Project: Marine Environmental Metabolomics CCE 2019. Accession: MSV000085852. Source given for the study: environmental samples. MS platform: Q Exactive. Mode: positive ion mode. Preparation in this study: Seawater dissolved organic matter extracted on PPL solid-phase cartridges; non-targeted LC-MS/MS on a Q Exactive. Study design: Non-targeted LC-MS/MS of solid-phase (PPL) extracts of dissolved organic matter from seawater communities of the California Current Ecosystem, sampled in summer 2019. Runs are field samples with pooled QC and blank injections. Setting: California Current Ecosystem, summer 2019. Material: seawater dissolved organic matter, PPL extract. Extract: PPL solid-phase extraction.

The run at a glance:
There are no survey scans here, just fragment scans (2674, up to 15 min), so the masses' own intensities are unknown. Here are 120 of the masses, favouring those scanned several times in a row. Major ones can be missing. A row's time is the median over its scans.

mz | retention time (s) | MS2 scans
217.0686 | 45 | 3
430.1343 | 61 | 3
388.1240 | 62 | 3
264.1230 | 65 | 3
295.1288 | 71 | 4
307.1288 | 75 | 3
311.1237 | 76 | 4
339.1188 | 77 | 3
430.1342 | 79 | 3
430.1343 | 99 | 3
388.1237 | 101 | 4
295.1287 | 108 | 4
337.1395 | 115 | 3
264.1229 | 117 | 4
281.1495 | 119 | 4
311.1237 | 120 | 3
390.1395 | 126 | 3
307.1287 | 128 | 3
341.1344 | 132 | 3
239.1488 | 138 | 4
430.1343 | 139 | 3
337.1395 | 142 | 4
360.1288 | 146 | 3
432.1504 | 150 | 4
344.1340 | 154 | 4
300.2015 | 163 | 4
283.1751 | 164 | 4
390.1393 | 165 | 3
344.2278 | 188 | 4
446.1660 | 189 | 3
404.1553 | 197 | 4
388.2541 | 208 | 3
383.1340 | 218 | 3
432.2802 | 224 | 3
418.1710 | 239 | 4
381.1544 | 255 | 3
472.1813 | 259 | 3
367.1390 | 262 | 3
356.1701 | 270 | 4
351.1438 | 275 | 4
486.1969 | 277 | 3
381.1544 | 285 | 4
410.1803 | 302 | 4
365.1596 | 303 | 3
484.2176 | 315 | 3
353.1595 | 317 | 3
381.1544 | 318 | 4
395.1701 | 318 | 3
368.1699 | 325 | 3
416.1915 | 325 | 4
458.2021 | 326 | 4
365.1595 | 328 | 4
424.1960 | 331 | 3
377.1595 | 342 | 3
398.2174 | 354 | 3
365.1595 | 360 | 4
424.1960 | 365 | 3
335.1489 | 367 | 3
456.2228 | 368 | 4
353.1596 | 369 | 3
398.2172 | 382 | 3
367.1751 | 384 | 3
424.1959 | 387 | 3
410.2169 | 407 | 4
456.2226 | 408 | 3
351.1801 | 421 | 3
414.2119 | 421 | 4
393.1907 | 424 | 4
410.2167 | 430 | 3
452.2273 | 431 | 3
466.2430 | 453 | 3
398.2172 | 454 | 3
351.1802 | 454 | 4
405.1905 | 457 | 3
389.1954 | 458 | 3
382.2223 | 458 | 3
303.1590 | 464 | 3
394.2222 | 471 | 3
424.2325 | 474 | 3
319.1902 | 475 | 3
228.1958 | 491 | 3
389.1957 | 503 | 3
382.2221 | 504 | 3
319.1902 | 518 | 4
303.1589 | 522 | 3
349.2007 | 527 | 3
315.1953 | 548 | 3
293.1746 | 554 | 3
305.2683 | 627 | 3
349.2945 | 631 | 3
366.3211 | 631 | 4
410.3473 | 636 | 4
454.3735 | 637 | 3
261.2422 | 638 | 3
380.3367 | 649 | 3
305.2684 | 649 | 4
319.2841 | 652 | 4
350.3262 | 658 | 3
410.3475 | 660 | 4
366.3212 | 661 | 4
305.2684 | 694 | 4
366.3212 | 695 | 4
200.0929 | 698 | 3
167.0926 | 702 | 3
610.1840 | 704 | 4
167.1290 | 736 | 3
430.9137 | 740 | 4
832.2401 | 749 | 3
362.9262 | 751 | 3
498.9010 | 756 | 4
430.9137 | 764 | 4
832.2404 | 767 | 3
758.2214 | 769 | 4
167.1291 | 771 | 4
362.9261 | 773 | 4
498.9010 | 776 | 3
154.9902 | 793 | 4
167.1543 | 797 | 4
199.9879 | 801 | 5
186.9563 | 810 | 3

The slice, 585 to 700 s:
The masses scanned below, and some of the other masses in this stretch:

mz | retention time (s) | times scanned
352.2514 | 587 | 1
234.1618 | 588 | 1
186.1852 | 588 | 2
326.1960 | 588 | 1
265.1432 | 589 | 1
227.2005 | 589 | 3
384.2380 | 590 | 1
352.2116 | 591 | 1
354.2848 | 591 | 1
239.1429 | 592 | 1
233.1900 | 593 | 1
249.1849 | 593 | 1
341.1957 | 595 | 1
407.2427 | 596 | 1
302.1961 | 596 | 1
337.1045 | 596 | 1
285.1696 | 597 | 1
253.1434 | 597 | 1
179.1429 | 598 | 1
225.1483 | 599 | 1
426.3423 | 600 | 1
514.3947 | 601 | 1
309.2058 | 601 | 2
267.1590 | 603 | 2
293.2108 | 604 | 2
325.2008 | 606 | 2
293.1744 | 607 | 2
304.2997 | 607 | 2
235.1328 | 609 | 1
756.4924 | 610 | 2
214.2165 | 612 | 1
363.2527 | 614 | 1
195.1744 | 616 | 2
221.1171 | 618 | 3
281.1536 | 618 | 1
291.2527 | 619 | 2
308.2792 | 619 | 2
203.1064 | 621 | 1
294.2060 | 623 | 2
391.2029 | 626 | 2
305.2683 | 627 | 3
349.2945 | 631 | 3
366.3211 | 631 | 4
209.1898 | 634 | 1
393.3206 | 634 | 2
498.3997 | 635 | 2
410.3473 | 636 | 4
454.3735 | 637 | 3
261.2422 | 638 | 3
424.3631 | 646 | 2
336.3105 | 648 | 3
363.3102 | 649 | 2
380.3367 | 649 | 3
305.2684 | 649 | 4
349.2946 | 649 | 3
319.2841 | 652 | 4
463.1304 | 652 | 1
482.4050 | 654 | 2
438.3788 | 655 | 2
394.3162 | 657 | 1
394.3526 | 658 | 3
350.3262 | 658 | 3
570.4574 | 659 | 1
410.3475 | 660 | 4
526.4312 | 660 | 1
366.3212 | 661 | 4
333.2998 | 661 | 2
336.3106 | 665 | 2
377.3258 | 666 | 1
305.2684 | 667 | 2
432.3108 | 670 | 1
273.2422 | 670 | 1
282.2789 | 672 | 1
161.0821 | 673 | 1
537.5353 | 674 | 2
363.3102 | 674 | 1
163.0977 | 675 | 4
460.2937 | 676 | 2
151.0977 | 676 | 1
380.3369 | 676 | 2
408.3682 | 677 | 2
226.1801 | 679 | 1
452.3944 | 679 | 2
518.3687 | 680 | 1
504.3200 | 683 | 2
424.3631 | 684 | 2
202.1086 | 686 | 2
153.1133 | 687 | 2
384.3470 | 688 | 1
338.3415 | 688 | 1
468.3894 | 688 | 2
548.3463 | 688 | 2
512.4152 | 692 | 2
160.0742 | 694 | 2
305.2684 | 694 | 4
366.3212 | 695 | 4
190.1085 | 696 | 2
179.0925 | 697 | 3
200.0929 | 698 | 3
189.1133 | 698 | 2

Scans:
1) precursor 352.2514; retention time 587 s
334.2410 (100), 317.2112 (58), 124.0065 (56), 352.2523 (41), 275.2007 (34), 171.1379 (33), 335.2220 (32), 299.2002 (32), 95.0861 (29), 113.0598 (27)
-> Tentative composition C17H38NO4S+. Estimated probability 0.64.
Peaks: m/z 352.2523 C17H38NO4S+ precursor; m/z 334.2410 C17H36NO3S+ loss of H2O; m/z 171.1379 C10H19O2+; m/z 124.0065 C2H6NO3S+; m/z 113.0598 C6H9O2+; m/z 95.0861 C7H11+

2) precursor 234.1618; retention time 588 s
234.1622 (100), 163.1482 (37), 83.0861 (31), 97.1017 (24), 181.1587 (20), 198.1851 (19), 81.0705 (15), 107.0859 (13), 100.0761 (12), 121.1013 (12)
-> Tentative composition C12H25ClNO+. Estimated probability 0.79.
Peaks: m/z 234.1622 C12H25ClNO+ precursor; m/z 198.1851 C12H24NO+ loss of HCl; m/z 121.1013 C9H13+; m/z 107.0859 C8H11+; m/z 100.0761 C5H10NO+; m/z 97.1017 C7H13+; m/z 83.0861 C6H11+; m/z 81.0705 C6H9+

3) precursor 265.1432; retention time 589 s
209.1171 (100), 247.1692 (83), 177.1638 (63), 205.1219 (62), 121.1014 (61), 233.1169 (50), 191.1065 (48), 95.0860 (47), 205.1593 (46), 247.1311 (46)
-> Likely formula C15H20O4 ([M+H]+, ion C15H21O4+). Estimated probability 0.83.
Peaks: m/z 209.1171 C12H17O3+ loss of C3H4O; m/z 191.1065 C12H15O2+ loss of C3H6O2; m/z 177.1638 C13H21+ loss of C2O4; m/z 121.1014 C9H13+; m/z 95.0860 C7H11+

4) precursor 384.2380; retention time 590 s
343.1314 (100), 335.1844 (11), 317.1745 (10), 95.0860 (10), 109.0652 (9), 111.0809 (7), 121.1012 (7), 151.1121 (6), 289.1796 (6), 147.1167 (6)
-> Likely formula C20H30O6 ([M+NH4]+, ion C20H34NO6+). Some main peaks are unassigned, so the spectrum may be mixed.

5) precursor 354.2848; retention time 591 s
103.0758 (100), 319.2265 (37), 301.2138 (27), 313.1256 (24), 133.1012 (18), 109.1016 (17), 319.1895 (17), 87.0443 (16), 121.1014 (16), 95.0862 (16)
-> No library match. No confident formula. By mass alone: 133.1012 C10H13+, 121.1014 C9H13+, 109.1016 C8H13+, 103.0758 C5H11O2+, 95.0862 C7H11+, 87.0443 C4H7O2+.

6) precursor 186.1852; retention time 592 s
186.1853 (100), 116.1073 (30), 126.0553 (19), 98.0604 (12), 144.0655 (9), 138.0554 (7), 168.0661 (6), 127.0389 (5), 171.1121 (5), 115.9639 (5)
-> Likely formula C11H23NO ([M+H]+, ion C11H24NO+).

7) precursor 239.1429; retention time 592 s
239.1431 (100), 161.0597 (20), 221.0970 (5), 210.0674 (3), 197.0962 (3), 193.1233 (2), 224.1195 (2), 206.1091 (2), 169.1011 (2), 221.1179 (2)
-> Tentative composition C17H19O+. This scan alone may not settle the call.

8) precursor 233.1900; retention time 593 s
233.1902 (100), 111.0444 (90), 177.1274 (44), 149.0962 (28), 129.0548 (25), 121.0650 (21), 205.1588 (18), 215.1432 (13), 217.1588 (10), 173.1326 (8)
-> The ion is C16H25O+.

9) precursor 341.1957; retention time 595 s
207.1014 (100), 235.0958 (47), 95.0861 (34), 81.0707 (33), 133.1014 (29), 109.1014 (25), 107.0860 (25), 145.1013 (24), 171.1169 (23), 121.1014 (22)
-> Likely formula C18H28O6 ([M+H]+, ion C18H29O6+). Estimated probability 0.73.
Peaks: m/z 207.1014 C12H15O3+; m/z 171.1169 C13H15+; m/z 133.1014 C10H13+; m/z 121.1014 C9H13+; m/z 109.1014 C8H13+; m/z 107.0860 C8H11+; m/z 95.0861 C7H11+; m/z 81.0707 C6H9+

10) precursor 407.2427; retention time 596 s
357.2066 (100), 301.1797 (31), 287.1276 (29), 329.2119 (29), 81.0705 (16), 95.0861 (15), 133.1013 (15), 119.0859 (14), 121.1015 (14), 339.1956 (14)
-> Likely formula C23H34O6 ([M+H]+, ion C23H35O6+). Estimated probability 0.89.
Peaks: m/z 357.2066 C22H29O4+; m/z 339.1956 C22H27O3+; m/z 329.2119 C21H29O3+ loss of C2H6O3; m/z 133.1013 C10H13+; m/z 121.1015 C9H13+; m/z 119.0859 C9H11+; m/z 95.0861 C7H11+; m/z 81.0705 C6H9+

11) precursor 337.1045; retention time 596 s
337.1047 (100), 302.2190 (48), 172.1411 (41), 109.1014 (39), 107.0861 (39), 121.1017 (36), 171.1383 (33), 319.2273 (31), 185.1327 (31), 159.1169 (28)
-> The ion is C18H18NaO5+. This ion alone may not settle the call. Estimated probability 0.96.
Peaks: m/z 337.1047 C18H18NaO5+ precursor; m/z 185.1327 C14H17+; m/z 159.1169 C12H15+; m/z 121.1017 C9H13+; m/z 109.1014 C8H13+; m/z 107.0861 C8H11+

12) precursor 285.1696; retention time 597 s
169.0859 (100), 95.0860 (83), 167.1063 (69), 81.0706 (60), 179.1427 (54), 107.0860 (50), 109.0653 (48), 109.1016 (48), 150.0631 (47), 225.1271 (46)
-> Likely formula C15H24O5 ([M+H]+, ion C15H25O5+). Estimated probability 0.89.
Peaks: m/z 179.1427 C12H19O+; m/z 169.0859 C9H13O3+; m/z 167.1063 C10H15O2+; m/z 109.1016 C8H13+; m/z 109.0653 C7H9O+; m/z 107.0860 C8H11+; m/z 95.0860 C7H11+; m/z 81.0706 C6H9+

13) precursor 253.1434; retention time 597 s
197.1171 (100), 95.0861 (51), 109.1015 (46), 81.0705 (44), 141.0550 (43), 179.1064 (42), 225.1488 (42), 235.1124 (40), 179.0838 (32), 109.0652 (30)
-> Likely formula C14H20O4 ([M+H]+, ion C14H21O4+). Estimated probability 0.85.
Peaks: m/z 225.1488 C13H21O3+ loss of CO; m/z 197.1171 C11H17O3+ loss of C3H4O; m/z 179.1064 C11H15O2+ loss of C3H6O2; m/z 141.0550 C7H9O3+; m/z 109.1015 C8H13+; m/z 109.0652 C7H9O+; m/z 95.0861 C7H11+; m/z 81.0705 C6H9+

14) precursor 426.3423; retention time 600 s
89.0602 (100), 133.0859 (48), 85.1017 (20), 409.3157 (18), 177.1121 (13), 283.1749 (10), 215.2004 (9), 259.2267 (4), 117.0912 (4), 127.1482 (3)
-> [M+NH4]+ of C21H44O7; best candidate, uncertain: CCCCCCCCCOCCOCCOCCOCCOCCOCCO. Estimated probability 0.66. Class: Organooxygen compounds.
Peaks: m/z 215.2004 C13H27O2+; m/z 177.1121 C8H17O4+; m/z 133.0859 C6H13O3+; m/z 89.0602 C4H9O2+; m/z 85.1017 C6H13+
Possible structures for C21H44O7 [M+NH4]+ (probability): CCCCCCCCCOCCOCCOCCOCCOCCOCCO 66%; none of these 34%

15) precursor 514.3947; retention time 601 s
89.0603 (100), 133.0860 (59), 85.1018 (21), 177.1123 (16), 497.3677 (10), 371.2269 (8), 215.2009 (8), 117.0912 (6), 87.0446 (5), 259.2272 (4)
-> [M+NH4]+ of C25H52O9; best candidate, uncertain: CCCCCCCCCOCCOCCOCCOCCOCCOCCOCCOCCO. Estimated probability 0.65. Class: Organooxygen compounds.
Peaks: m/z 259.2272 C15H31O3+; m/z 215.2009 C13H27O2+; m/z 177.1123 C8H17O4+; m/z 133.0860 C6H13O3+; m/z 117.0912 C6H13O2+; m/z 89.0603 C4H9O2+; m/z 87.0446 C4H7O2+; m/z 85.1018 C6H13+
Possible structures for C25H52O9 [M+NH4]+ (probability): CCCCCCCCCOCCOCCOCCOCCOCCOCCOCCOCCO 65%; none of these 35%

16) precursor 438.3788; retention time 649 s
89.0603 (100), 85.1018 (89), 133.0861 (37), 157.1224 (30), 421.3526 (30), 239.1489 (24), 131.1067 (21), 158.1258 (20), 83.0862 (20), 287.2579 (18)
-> Likely formula C23H48O6 ([M+NH4]+, ion C23H52NO6+). Estimated probability 0.96. Class: Organooxygen compounds.
Peaks: m/z 421.3526 C23H49O6+ loss of NH3; m/z 239.1489 C10H23O6+; m/z 157.1224 C9H17O2+; m/z 131.1067 C7H15O2+; m/z 85.1018 C6H13+; m/z 83.0862 C6H11+

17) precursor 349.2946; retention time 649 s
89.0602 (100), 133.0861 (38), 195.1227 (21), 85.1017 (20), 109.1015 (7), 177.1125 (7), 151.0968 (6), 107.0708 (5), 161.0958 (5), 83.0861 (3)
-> Likely formula C19H40O5 ([M+H]+, ion C19H41O5+). Estimated probability 0.97. Class: Organooxygen compounds.
Peaks: m/z 195.1227 C8H19O5+; m/z 151.0968 C6H15O4+; m/z 109.1015 C8H13+; m/z 107.0708 C4H11O3+; m/z 85.1017 C6H13+

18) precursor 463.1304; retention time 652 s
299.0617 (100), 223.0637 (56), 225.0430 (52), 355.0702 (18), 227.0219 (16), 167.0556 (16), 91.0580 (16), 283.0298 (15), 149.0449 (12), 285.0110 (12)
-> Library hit: c1cc(OC(F)(F)F)ccc1N1CC(C)N(S(=O)(=O)c2cccc3c2CC(C(=O)O)C3)C(C)C1; C23H25F3N2O5S; [M+H-2H2O]+.
Peaks: m/z 355.0702 C19H10F3N2O2+; m/z 299.0617 C16H13NO3S+•; m/z 283.0298 C15H9NO3S+•; m/z 91.0580 C4H11S+

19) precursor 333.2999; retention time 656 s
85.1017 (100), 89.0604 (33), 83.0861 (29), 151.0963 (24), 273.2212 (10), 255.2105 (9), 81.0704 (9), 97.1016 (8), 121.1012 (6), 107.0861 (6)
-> Likely formula C19H40O4 ([M+H]+, ion C19H41O4+). Estimated probability 0.91.
Peaks: m/z 151.0963 C6H15O4+; m/z 121.1012 C9H13+; m/z 107.0861 C8H11+; m/z 97.1016 C7H13+; m/z 85.1017 C6H13+; m/z 83.0861 C6H11+; m/z 81.0704 C6H9+
Possible structures for C19H40O4 [M+H]+ (probability): 1-[1-(1-decoxypropan-2-yloxy)propan-2-yloxy]propan-2-ol, CCCCCCCCCCOCC(C)OCC(C)OCC(C)O 26%; 2-[2-(2-tridecoxyethoxy)ethoxy]ethanol, CCCCCCCCCCCCCOCCOCCOCCO 11%; CC(CO)OCC(C)OCC(C)OC(C)(C)C(C)CC(C)(C)C 3%; none of these 60%

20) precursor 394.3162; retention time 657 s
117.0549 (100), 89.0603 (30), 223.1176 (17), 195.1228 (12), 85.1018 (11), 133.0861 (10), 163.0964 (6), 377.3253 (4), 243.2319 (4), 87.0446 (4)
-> Likely formula C20H40O6 ([M+NH4]+, ion C20H44NO6+). Estimated probability 0.99.
Peaks: m/z 243.2319 C15H31O2+; m/z 223.1176 C9H19O6+; m/z 195.1228 C8H19O5+; m/z 163.0964 C7H15O4+; m/z 133.0861 C6H13O3+; m/z 117.0549 C5H9O3+; m/z 89.0603 C4H9O2+; m/z 87.0446 C4H7O2+; m/z 85.1018 C6H13+
Possible structures for C20H40O6 [M+NH4]+ (probability): CCCCCCCCCCCOCCOCCOCCOCC(=O)OC (in silico) 12%; none of these 88%

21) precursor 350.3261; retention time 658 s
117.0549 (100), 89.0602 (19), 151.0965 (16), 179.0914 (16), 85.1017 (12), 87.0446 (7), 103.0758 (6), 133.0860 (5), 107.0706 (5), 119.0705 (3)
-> Comes out with scan 19, and together they fit one molecule, C19H40O4, as [M+H]+ there and [M+NH4]+ here. That would make the ion C19H44NO4+.
Peaks: m/z 151.0965 C6H15O4+; m/z 117.0549 C5H9O3+; m/z 107.0706 C4H11O3+; m/z 103.0758 C5H11O2+; m/z 87.0446 C4H7O2+; m/z 85.1017 C6H13+
Possible structures for C19H40O4 [M+NH4]+ (probability): 2-[2-(2-tridecoxyethoxy)ethoxy]ethanol, CCCCCCCCCCCCCOCCOCCOCCO 48%; none of these 52%

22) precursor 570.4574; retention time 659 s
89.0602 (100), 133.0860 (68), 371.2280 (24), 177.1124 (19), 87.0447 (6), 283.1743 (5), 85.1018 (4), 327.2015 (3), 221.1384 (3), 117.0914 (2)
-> Likely formula C29H60O9 ([M+NH4]+, ion C29H64NO9+). Estimated probability 0.96. Class: Organooxygen compounds.
Peaks: m/z 371.2280 C16H35O9+; m/z 177.1124 C8H17O4+; m/z 133.0860 C6H13O3+; m/z 89.0602 C4H9O2+; m/z 87.0447 C4H7O2+; m/z 85.1018 C6H13+
Possible structures for C29H60O9 [M+NH4]+ (probability): CCCCCCCCCCCC(C)OCCOCCOCCOCCOCCOCCOCCOCCO 26%; CCCCCCCCCCCCCOCCOCCOCCOCCOCCOCCOCCOCCO 14%; CCCCCCCCCCC(CC)OCCOCCOCCOCCOCCOCCOCCOCCO (in silico) 4%; CCCCCCC(CCCCCC)OCCOCCOCCOCCOCCOCCOCCOCCO (in silico) 3%; none of these 53%

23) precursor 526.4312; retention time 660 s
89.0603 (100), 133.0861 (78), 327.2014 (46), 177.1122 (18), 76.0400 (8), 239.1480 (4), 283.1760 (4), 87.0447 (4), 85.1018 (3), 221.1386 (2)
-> Likely formula C27H56O8 ([M+NH4]+, ion C27H60NO8+). Estimated probability 0.99.
Peaks: m/z 327.2014 C14H31O8+
Possible structures for C27H56O8 [M+NH4]+ (probability): CCCCCCCCCCCCCOCCOCCOCCOCCOCCOCCOCCO 19%; CCCCCCCCCCCC(C)OCCOCCOCCOCCOCCOCCOCCO (in silico) 10%; none of these 71%

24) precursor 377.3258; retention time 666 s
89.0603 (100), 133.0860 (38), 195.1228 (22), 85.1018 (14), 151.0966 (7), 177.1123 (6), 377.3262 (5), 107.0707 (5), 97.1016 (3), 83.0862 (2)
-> Likely formula C21H44O5 ([M+H]+, ion C21H45O5+). Estimated probability 0.98. Class: Organooxygen compounds.
Peaks: m/z 377.3262 C21H45O5+ precursor; m/z 195.1228 C8H19O5+; m/z 151.0966 C6H15O4+; m/z 107.0707 C4H11O3+; m/z 85.1018 C6H13+
Possible structures for C21H44O5 [M+H]+ (probability): 2-[2-[2-(2-tridecoxyethoxy)ethoxy]ethoxy]ethanol, CCCCCCCCCCCCCOCCOCCOCCOCCO 43%; 2-[2-[2-[2-(11-methyldodecoxy)ethoxy]ethoxy]ethoxy]ethanol, CC(C)CCCCCCCCCCOCCOCCOCCOCCO 5%; none of these 52%

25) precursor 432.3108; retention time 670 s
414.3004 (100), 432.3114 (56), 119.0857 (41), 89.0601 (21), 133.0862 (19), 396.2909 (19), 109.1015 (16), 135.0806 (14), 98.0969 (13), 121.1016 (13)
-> The ion is C26H42NO4+. Estimated probability 0.99.
Peaks: m/z 432.3114 C26H42NO4+ precursor; m/z 414.3004 C26H40NO3+ loss of H2O; m/z 396.2909 C26H38NO2+ loss of 2 H2O; m/z 135.0806 C9H11O+; m/z 121.1016 C9H13+; m/z 119.0857 C9H11+; m/z 109.1015 C8H13+; m/z 98.0969 C6H12N+
Possible structures for C26H41NO4 [M+H]+ (probability): CC(CCC(=O)OCCN)C1CCC2C3C(=O)CC4CC(=O)CCC4(C)C3CCC12C 6%; CC(CCC(=O)NCC(=O)O)C1CCC2C3CC=C4CC(O)CCC4(C)C3CCC12C 4%; none of these 90%

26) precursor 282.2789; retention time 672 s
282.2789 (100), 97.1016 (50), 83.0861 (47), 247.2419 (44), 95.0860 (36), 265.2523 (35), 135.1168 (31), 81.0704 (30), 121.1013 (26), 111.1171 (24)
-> The ion is C18H36NO+. Estimated probability 1.00. Class: Fatty Acyls. Possibly formed in the source.
Peaks: m/z 282.2789 C18H36NO+ precursor; m/z 247.2419 C18H31+ loss of H2O + NH3; m/z 135.1168 C10H15+; m/z 121.1013 C9H13+; m/z 111.1171 C8H15+; m/z 97.1016 C7H13+; m/z 95.0860 C7H11+; m/z 83.0861 C6H11+; m/z 81.0704 C6H9+

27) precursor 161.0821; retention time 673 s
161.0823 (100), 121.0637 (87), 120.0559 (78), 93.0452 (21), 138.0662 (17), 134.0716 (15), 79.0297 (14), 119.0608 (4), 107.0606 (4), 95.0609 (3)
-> The ion is C8H9N4+. Estimated probability 1.00.
Peaks: m/z 161.0823 C8H9N4+ precursor; m/z 134.0716 C7H8N3+ loss of HCN; m/z 121.0637 C6H7N3+•; m/z 120.0559 C6H6N3+ loss of C2H3N; m/z 119.0608 C7H7N2+ loss of CH2N2; m/z 107.0606 C6H7N2+ loss of C2H2N2; m/z 93.0452 C5H5N2+ loss of C3H4N2; m/z 79.0297 C4H3N2+ loss of C4H6N2

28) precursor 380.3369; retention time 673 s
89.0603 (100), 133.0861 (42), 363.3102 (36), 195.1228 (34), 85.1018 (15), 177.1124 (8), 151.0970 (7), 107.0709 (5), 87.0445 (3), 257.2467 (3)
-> Likely 3,6,9,12-Tetraoxatetracosan-1-ol, CCCCCCCCCCCCOCCOCCOCCOCCO or a close isomer (C20H42O5, [M+NH4]+). Estimated probability 0.83. Class: Organooxygen compounds.
Peaks: m/z 195.1228 C8H19O5+; m/z 151.0970 C6H15O4+; m/z 107.0709 C4H11O3+; m/z 85.1018 C6H13+

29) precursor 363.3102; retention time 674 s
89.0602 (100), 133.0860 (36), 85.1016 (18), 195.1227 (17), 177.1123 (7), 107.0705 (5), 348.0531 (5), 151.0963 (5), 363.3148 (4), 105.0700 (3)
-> Comes out with scan 28, and the two masses fit one molecule, C20H42O5, as [M+NH4]+ there and [M+H]+ here. The ion is then C20H43O5+.
Peaks: m/z 363.3148 C20H43O5+ precursor; m/z 195.1227 C8H19O5+; m/z 151.0963 C6H15O4+; m/z 107.0705 C4H11O3+; m/z 85.1016 C6H13+

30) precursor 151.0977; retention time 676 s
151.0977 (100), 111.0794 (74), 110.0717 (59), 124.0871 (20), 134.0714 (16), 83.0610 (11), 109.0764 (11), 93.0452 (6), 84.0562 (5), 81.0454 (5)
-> The ion is C7H11N4+. Estimated probability 0.99.
Peaks: m/z 151.0977 C7H11N4+ precursor; m/z 134.0714 C7H8N3+ loss of NH3; m/z 124.0871 C6H10N3+ loss of HCN; m/z 110.0717 C5H8N3+ loss of C2H3N; m/z 109.0764 C6H9N2+ loss of CH2N2; m/z 93.0452 C5H5N2+ loss of C2H6N2; m/z 84.0562 C3H6N3+ loss of C4H5N; m/z 83.0610 C4H7N2+ loss of C3H4N2; m/z 81.0454 C4H5N2+ loss of C3H6N2

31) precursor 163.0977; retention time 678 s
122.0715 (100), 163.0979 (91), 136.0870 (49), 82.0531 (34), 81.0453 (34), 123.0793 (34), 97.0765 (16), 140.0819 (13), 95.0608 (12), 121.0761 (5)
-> The ion is C8H11N4+. Estimated probability 1.00.
Peaks: m/z 163.0979 C8H11N4+ precursor; m/z 136.0870 C7H10N3+ loss of HCN; m/z 123.0793 C6H9N3+•; m/z 122.0715 C6H8N3+ loss of C2H3N; m/z 121.0761 C7H9N2+ loss of CH2N2; m/z 97.0765 C5H9N2+ loss of C3H2N2; m/z 95.0608 C5H7N2+ loss of C3H4N2; m/z 81.0453 C4H5N2+ loss of C4H6N2

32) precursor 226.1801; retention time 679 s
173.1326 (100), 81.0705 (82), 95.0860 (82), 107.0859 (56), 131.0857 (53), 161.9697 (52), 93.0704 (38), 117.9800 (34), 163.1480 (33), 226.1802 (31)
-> The ion is C13H24NO2+. Estimated probability 1.00.
Peaks: m/z 226.1802 C13H24NO2+ precursor; m/z 173.1326 C13H17+ loss of 2 H2O + NH3; m/z 163.1480 C12H19+ loss of CH5NO2; m/z 131.0857 C10H11+; m/z 107.0859 C8H11+; m/z 95.0860 C7H11+; m/z 93.0704 C7H9+; m/z 81.0705 C6H9+

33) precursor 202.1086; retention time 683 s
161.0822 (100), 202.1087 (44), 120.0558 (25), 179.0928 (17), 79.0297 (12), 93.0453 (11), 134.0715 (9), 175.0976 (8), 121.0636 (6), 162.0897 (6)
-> The ion is C10H12N5+. Estimated probability 0.99.
Peaks: m/z 202.1087 C10H12N5+ precursor; m/z 175.0976 C9H11N4+ loss of HCN; m/z 161.0822 C8H9N4+ loss of C2H3N; m/z 134.0715 C7H8N3+ loss of C3H4N2; m/z 120.0558 C6H6N3+ loss of C4H6N2; m/z 93.0453 C5H5N2+; m/z 79.0297 C4H3N2+

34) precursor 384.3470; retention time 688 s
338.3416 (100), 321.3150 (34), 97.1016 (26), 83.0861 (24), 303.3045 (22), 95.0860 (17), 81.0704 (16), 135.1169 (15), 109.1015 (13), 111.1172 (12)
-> Likely formula C23H45NO3 ([M+H]+, ion C23H46NO3+). Estimated probability 0.98.
Peaks: m/z 338.3416 C22H44NO+ loss of CH2O2; m/z 321.3150 C22H41O+ loss of CH5NO2; m/z 303.3045 C22H39+; m/z 135.1169 C10H15+; m/z 111.1172 C8H15+; m/z 109.1015 C8H13+; m/z 97.1016 C7H13+; m/z 95.0860 C7H11+; m/z 83.0861 C6H11+; m/z 81.0704 C6H9+
Possible structures for C23H45NO3 [M+H]+ (probability): 23-amino-23-oxotricosanoic acid, NC(=O)CCCCCCCCCCCCCCCCCCCCCC(=O)O 14%; none of these 86%

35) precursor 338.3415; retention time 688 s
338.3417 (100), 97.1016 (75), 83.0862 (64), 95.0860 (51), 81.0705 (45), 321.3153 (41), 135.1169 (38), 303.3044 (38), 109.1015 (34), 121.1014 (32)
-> The ion is C22H44NO+. Estimated probability 1.00. Class: Fatty Acyls.
Peaks: m/z 338.3417 C22H44NO+ precursor; m/z 321.3153 C22H41O+ loss of NH3; m/z 135.1169 C10H15+; m/z 121.1014 C9H13+; m/z 109.1015 C8H13+; m/z 97.1016 C7H13+; m/z 95.0860 C7H11+; m/z 83.0862 C6H11+; m/z 81.0705 C6H9+

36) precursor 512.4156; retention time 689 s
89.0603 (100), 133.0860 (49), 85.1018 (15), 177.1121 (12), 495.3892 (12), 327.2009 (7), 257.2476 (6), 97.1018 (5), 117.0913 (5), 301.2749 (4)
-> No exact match. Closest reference: Polidocanol, CCCCCCCCCCCCOCCOCCOCCOCCOCCOCCOCCOCCOCCO ([M+NH4]+ 600.4681), shifted by -88.0524 (-C4H8O2). 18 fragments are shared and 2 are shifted. Ion C26H58NO8+, neutral C26H54O8. The link is tentative.
Peaks: m/z 495.3892 C26H55O8+ loss of NH3; m/z 257.2476 C16H33O2+; m/z 177.1121 C8H17O4+; m/z 133.0860 C6H13O3+; m/z 117.0913 C6H13O2+; m/z 97.1018 C7H13+; m/z 89.0603 C4H9O2+; m/z 85.1018 C6H13+

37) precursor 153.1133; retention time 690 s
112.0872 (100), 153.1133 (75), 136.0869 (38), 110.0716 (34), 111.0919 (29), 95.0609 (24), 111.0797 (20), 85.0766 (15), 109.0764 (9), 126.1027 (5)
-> The ion is C7H13N4+. Estimated probability 1.00.
Peaks: m/z 153.1133 C7H13N4+ precursor; m/z 136.0869 C7H10N3+ loss of NH3; m/z 126.1027 C6H12N3+ loss of HCN; m/z 112.0872 C5H10N3+ loss of C2H3N; m/z 111.0919 C6H11N2+ loss of CH2N2; m/z 110.0716 C5H8N3+ loss of C2H5N; m/z 109.0764 C6H9N2+ loss of CH4N2; m/z 95.0609 C5H7N2+ loss of C2H6N2; m/z 85.0766 C4H9N2+ loss of C3H4N2

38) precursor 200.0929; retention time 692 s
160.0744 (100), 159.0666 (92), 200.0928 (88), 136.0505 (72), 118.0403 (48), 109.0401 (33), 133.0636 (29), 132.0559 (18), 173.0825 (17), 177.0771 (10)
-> The ion is C10H10N5+. Estimated probability 0.93.
Peaks: m/z 200.0928 C10H10N5+ precursor; m/z 173.0825 C9H9N4+ loss of HCN; m/z 160.0744 C8H8N4+•; m/z 159.0666 C8H7N4+ loss of C2H3N; m/z 133.0636 C7H7N3+•; m/z 132.0559 C7H6N3+ loss of C3H4N2; m/z 118.0403 C6H4N3+ loss of C4H6N2

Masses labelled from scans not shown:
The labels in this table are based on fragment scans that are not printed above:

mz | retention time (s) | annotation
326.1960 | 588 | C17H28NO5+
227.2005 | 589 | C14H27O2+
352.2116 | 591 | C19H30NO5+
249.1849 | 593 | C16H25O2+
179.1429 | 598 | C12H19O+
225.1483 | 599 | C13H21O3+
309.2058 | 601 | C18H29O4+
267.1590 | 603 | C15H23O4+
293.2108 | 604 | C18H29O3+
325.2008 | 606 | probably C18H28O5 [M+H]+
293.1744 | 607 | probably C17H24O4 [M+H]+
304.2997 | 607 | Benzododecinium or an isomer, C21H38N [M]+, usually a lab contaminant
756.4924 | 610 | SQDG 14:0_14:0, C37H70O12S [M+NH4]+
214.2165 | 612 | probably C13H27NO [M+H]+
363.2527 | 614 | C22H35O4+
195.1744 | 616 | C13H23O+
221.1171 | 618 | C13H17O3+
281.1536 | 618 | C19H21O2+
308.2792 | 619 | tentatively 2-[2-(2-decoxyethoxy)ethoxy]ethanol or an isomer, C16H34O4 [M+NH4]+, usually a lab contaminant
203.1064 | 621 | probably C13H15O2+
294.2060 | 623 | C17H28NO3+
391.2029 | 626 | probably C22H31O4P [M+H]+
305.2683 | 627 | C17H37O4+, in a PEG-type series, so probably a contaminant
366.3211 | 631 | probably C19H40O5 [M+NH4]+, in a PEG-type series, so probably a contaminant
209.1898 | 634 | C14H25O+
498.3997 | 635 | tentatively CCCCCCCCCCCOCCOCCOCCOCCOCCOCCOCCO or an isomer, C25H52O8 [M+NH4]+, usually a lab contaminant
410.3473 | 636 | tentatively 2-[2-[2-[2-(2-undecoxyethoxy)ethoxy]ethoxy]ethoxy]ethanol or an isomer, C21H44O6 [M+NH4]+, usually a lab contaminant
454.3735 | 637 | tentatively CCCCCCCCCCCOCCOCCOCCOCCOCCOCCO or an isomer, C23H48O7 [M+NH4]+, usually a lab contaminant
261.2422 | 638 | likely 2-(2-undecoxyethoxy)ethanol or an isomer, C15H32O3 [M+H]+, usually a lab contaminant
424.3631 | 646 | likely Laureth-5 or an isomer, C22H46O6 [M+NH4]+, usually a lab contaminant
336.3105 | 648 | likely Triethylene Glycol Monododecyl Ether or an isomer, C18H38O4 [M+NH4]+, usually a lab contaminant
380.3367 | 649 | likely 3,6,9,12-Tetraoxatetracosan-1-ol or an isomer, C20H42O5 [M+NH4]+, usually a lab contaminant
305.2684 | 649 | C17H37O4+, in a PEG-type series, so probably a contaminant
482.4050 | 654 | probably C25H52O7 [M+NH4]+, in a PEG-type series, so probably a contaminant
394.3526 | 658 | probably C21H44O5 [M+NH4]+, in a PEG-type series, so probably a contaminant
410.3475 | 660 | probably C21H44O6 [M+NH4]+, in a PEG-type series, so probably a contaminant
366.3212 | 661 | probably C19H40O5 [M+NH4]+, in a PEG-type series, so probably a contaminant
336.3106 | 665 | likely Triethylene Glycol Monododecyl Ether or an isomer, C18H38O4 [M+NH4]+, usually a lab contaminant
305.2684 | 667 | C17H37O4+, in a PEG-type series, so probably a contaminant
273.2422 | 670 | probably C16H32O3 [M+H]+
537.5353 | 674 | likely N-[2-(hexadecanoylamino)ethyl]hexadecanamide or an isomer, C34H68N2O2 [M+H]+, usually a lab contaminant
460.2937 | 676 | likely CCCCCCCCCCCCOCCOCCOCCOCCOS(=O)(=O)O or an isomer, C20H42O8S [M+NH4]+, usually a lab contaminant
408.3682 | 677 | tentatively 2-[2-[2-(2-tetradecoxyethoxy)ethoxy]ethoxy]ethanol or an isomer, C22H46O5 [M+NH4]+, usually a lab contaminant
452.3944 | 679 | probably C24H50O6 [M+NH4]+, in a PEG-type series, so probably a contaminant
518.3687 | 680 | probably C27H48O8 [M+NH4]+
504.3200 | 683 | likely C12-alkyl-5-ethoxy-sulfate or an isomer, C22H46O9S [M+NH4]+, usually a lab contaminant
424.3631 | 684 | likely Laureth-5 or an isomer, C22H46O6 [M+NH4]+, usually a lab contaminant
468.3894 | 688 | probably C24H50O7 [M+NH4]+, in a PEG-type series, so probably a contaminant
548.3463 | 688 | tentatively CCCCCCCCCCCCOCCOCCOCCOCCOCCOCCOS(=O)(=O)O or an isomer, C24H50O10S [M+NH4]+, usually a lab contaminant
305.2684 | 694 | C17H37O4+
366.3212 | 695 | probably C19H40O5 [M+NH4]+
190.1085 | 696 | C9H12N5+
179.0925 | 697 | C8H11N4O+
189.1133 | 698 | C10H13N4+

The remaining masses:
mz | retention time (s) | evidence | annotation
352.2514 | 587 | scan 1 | tentatively C17H38NO4S+
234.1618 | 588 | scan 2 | tentatively C12H25ClNO+
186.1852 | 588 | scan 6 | probably C11H23NO [M+H]+
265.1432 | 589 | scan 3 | probably C15H20O4 [M+H]+
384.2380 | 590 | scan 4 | probably C20H30O6 [M+NH4]+ (the spectrum may be mixed)
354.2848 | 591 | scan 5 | unassigned
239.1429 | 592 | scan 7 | tentatively C17H19O+
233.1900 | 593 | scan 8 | probably C16H25O+
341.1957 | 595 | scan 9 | probably C18H28O6 [M+H]+
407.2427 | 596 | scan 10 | probably C23H34O6 [M+H]+
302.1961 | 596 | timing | probably [M+NH4]+ of the molecule that gives 285.1696 (C15H24O5)
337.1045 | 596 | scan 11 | probably C18H18NaO5+
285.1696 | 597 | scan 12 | probably C15H24O5 [M+H]+
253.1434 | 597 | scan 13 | probably C14H20O4 [M+H]+
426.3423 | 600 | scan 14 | tentatively CCCCCCCCCOCCOCCOCCOCCOCCOCCO, C21H44O7 [M+NH4]+, usually a lab contaminant
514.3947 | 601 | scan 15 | tentatively CCCCCCCCCOCCOCCOCCOCCOCCOCCOCCOCCO, C25H52O9 [M+NH4]+, usually a lab contaminant
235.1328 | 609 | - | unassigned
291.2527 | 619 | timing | probably [M+H]+ of the molecule that gives 308.2792 (tentatively 2-[2-(2-decoxyethoxy)ethoxy]ethanol or an isomer), usually a lab contaminant
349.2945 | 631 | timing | probably [M+H]+ of the molecule that gives 366.3211 (C19H40O5), in a PEG-type series, so probably a contaminant
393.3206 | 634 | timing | probably [M+H]+ of the molecule that gives 410.3473 (C21H44O6), usually a lab contaminant
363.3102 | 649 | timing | probably [M+H]+ of the molecule that gives 380.3367 (likely 3,6,9,12-Tetraoxatetracosan-1-ol or an isomer), usually a lab contaminant
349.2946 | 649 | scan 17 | probably C19H40O5 [M+H]+, in a PEG-type series, so probably a contaminant
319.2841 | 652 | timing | probably [M+H]+ of the molecule that gives 336.3105 (likely Triethylene Glycol Monododecyl Ether or an isomer), usually a lab contaminant
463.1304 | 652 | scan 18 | putatively CC1CN(c2ccc(OC(F)(F)F)cc2)CC(C)N1S(=O)(=O)c1cccc2c1CC(C(=O)O)C2, C23H25F3N2O5S [M+H-2H2O]+
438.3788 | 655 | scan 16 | probably C23H48O6 [M+NH4]+, in a PEG-type series, so probably a contaminant
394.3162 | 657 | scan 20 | probably C20H40O6 [M+NH4]+
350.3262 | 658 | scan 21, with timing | probably [M+NH4]+ of the molecule that gives 333.2998 (C19H40O4)
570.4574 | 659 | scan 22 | probably C29H60O9 [M+NH4]+, in a PEG-type series, so probably a contaminant
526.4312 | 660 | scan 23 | probably C27H56O8 [M+NH4]+, in a PEG-type series, so probably a contaminant
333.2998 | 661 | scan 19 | probably C19H40O4 [M+H]+
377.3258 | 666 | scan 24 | probably C21H44O5 [M+H]+
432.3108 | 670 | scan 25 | C26H42NO4+
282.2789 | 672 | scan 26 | C18H36NO+
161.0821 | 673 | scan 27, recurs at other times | C8H9N4+ (perhaps background, or a peak's tail)
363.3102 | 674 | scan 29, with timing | probably [M+H]+ of the molecule that gives 380.3369 (likely 3,6,9,12-Tetraoxatetracosan-1-ol or an isomer), usually a lab contaminant
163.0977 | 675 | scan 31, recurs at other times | C8H11N4+ (perhaps background, or a peak's tail)
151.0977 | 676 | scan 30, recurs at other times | C7H11N4+ (perhaps background, or a peak's tail)
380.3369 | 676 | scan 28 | likely 3,6,9,12-Tetraoxatetracosan-1-ol or an isomer, C20H42O5 [M+NH4]+, usually a lab contaminant
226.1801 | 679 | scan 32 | C13H24NO2+
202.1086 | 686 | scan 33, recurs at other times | C10H12N5+ (perhaps background, or a peak's tail)
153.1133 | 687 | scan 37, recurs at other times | C7H13N4+ (perhaps background, or a peak's tail)
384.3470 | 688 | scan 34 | probably C23H45NO3 [M+H]+
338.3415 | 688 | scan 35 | C22H44NO+
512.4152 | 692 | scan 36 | probably C26H54O8 [M+NH4]+, in a PEG-type series, so probably a contaminant
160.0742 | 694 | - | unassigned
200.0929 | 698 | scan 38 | C10H10N5+

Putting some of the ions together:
- At 597 s, 2 masses probably come from one molecule, C15H24O5: 285.1696 [M+H]+ and 302.1961 [M+NH4]+.
- At 619 s, 2 masses probably come from one molecule, tentatively 2-[2-(2-decoxyethoxy)ethoxy]ethanol or an isomer (C16H34O4), usually a lab contaminant: 308.2792 [M+NH4]+ and 291.2527 [M+H]+.
- At 631 s, 2 masses probably come from one molecule, C19H40O5, in a PEG-type series, so probably a contaminant: 366.3211 [M+NH4]+ and 349.2945 [M+H]+.
- At 636 s, 2 masses probably come from one molecule, tentatively 2-[2-[2-[2-(2-undecoxyethoxy)ethoxy]ethoxy]ethoxy]ethanol or an isomer (C21H44O6), usually a lab contaminant: 410.3473 [M+NH4]+ and 393.3206 [M+H]+.
- At 648 s, 2 masses probably come from one molecule, likely Triethylene Glycol Monododecyl Ether or an isomer (C18H38O4), usually a lab contaminant: 336.3105 [M+NH4]+ and 319.2841 [M+H]+.
- At 649 s, 2 masses probably come from one molecule, likely 3,6,9,12-Tetraoxatetracosan-1-ol or an isomer (C20H42O5), usually a lab contaminant: 380.3367 [M+NH4]+ and 363.3102 [M+H]+.
- At 661 s, 2 masses probably come from one molecule, C19H40O4: 333.2998 [M+H]+ and 350.3262 [M+NH4]+.
- At 676 s, 2 masses probably come from one molecule, likely 3,6,9,12-Tetraoxatetracosan-1-ol or an isomer (C20H42O5), usually a lab contaminant: 380.3369 [M+NH4]+ and 363.3102 [M+H]+.